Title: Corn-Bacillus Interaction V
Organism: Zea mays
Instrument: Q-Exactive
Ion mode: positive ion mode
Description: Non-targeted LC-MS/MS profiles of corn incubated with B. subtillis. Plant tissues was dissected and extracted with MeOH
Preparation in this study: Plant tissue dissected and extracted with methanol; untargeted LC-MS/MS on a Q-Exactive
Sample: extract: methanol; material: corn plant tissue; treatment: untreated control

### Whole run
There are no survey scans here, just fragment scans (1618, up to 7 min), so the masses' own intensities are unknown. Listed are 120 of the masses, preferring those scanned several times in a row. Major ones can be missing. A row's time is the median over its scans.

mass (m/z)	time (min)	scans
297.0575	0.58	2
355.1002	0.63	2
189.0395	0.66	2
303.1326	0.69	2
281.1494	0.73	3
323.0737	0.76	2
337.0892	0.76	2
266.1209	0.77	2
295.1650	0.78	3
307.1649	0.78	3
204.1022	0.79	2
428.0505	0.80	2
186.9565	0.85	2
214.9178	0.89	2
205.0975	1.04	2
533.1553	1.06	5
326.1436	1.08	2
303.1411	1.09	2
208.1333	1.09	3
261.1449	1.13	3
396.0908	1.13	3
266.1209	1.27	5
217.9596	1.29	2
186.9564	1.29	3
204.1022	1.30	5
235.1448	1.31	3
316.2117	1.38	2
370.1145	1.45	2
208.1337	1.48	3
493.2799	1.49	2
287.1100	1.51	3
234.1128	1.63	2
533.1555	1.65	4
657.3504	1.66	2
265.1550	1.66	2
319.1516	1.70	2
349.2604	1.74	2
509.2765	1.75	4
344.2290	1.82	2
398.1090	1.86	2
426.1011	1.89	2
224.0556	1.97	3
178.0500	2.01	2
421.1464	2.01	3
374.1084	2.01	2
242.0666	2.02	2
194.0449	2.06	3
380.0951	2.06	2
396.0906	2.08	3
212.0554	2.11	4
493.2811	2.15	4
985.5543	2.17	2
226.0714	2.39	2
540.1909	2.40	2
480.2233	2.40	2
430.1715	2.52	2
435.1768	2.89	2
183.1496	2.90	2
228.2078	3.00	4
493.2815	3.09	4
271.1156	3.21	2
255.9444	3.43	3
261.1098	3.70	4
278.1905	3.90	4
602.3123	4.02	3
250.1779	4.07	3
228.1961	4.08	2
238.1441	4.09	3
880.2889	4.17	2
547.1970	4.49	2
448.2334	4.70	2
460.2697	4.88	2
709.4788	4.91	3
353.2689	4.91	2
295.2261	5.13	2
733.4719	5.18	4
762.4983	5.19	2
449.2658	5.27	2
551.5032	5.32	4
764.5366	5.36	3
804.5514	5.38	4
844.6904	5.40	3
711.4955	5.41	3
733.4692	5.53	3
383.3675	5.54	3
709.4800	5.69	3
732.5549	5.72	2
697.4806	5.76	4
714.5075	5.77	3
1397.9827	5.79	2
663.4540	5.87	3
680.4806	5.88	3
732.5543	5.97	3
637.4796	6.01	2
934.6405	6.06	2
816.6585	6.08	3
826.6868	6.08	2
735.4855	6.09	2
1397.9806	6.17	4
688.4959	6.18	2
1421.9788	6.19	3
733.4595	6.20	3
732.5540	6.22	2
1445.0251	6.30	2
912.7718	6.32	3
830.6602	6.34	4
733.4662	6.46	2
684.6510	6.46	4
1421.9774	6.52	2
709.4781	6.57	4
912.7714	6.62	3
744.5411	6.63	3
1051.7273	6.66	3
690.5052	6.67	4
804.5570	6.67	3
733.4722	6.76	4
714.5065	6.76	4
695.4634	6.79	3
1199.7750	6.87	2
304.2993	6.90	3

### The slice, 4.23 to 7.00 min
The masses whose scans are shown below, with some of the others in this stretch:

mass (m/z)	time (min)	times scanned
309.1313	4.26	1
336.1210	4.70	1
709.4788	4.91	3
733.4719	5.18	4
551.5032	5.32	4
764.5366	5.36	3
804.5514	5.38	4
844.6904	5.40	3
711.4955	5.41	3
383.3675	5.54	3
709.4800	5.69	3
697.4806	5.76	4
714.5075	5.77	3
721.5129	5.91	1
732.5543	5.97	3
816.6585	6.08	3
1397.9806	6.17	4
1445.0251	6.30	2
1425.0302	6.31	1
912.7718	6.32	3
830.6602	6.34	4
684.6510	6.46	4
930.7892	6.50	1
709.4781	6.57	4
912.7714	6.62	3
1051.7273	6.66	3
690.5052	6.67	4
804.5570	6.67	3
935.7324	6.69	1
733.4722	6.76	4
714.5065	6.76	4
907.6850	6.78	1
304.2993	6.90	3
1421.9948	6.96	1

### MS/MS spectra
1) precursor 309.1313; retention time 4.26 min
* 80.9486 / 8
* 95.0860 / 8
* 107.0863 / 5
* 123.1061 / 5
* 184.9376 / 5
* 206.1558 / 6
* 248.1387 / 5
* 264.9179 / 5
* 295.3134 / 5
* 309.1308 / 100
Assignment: Tentative composition C14H22NaO6+. This ion alone may not settle the call.

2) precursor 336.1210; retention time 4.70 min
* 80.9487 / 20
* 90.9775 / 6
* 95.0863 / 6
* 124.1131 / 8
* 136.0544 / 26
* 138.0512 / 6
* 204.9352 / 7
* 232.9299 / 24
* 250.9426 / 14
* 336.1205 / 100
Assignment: Tentative composition C18H19NNaO4+. This ion alone may not settle the call.

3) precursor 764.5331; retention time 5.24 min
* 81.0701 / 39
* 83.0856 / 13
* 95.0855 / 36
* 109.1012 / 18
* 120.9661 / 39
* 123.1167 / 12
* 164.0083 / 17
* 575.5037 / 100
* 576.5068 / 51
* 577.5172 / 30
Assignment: Low-mass fragments fit 123.1167 C9H15+, 109.1012 C8H13+, 95.0855 C7H11+, 83.0856 C6H11+, 81.0701 C6H9+.

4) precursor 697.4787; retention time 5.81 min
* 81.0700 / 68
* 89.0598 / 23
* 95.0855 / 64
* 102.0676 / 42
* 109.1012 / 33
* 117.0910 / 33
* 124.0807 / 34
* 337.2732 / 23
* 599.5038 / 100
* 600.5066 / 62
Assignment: Likely formula C39H69O8P ([M+H]+, ion C39H70O8P+). Estimated probability 0.99. Class: Glycerophospholipids.
Annotated peaks:
  m/z 81.0700 C6H9+
  m/z 95.0855 C7H11+
  m/z 109.1012 C8H13+
  m/z 117.0910 C6H13O2+
  m/z 337.2732 C21H37O3+
  m/z 599.5038 C39H67O4+ (loss of H3PO4)

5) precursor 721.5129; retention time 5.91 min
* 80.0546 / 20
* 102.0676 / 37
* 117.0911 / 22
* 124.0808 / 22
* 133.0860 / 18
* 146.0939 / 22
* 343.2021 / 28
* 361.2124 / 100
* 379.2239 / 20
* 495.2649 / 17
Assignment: Low-mass fragments fit 133.0860 C6H13O3+, 117.0911 C6H13O2+. Possible markers: 133.0860 (polyethylene glycol unit).

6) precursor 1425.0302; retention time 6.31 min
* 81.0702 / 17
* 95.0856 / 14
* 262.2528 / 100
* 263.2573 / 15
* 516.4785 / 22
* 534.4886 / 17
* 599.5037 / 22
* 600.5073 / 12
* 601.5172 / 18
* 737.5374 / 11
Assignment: Low-mass fragments fit 95.0856 C7H11+, 81.0702 C6H9+.

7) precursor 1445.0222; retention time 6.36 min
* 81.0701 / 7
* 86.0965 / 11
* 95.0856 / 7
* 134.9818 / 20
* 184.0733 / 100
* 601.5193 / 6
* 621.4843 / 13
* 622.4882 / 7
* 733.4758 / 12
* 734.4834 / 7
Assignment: Low-mass fragments fit 95.0856 C7H11+, 86.0965 C5H12N+, 81.0701 C6H9+.

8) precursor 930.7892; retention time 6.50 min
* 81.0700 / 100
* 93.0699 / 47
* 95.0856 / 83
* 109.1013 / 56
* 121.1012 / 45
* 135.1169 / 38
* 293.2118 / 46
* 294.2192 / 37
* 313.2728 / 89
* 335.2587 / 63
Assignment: Low-mass fragments fit 135.1169 C10H15+, 121.1012 C9H13+, 109.1013 C8H13+, 95.0856 C7H11+, 93.0699 C7H9+, 81.0700 C6H9+.

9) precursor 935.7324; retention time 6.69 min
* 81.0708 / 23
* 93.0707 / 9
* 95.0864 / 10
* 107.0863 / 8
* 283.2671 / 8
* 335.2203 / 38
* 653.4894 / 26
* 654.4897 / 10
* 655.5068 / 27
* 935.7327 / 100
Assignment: The ion is C57H100NaO8+. This scan alone may not settle the call.

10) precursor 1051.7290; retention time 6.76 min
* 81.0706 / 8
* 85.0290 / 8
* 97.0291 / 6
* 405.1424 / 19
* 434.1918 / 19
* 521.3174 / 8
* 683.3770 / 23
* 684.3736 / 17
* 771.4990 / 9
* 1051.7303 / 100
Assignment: Low-mass fragments fit 97.0291 C5H5O2+, 85.0290 C4H5O2+, 81.0706 C6H9+.

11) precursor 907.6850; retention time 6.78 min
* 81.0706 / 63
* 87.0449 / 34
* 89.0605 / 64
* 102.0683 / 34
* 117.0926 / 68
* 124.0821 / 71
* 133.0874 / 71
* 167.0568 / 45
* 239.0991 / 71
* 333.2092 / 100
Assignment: Low-mass fragments fit 89.0605 C4H9O2+, 87.0449 C4H7O2+, 81.0706 C6H9+. Possible markers: 89.0605 (polyethylene glycol unit).

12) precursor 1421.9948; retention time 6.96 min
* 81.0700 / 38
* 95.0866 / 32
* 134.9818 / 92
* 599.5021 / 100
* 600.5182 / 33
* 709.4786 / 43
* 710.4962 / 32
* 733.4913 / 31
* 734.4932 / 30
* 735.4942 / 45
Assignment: Tentative composition C80H143O16P2+. This ion alone may not settle the call. Some main peaks are unassigned, so the spectrum may be mixed.

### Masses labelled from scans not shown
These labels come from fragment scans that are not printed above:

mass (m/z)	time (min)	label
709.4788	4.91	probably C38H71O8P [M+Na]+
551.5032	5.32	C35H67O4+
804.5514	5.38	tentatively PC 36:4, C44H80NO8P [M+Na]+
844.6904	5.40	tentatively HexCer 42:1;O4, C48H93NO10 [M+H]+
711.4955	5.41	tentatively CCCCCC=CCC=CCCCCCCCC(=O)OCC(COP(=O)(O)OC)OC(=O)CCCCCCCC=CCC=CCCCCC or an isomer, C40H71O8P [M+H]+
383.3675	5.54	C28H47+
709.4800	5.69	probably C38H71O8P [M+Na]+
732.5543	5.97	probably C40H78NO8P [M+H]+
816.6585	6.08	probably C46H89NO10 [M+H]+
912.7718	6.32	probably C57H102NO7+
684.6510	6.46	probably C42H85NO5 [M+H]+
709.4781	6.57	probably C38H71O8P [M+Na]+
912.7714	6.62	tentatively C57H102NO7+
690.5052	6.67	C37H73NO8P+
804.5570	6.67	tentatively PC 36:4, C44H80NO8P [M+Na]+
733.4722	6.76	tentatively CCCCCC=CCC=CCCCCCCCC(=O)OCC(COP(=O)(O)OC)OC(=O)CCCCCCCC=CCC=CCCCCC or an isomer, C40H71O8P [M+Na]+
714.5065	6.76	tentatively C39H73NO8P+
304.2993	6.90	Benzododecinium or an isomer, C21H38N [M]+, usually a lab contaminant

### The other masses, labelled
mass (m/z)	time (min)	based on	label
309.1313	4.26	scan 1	tentatively C14H22NaO6+
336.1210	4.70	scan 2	tentatively C18H19NNaO4+
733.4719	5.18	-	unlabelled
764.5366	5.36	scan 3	unlabelled
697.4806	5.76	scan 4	probably C39H69O8P [M+H]+
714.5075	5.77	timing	probably [M+NH4]+ of the molecule that gives 697.4806 (C39H69O8P)
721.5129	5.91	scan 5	unlabelled
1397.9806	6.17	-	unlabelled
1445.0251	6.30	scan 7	unlabelled
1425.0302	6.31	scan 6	unlabelled
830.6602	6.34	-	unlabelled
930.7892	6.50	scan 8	unlabelled
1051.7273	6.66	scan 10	unlabelled
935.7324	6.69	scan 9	probably C57H100NaO8+
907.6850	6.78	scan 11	unlabelled
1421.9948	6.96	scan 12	tentatively C80H143O16P2+ (the spectrum may be mixed)

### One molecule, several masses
- At 5.76 min, 2 masses probably come from one molecule, C39H69O8P: 697.4806 [M+H]+ and 714.5075 [M+NH4]+.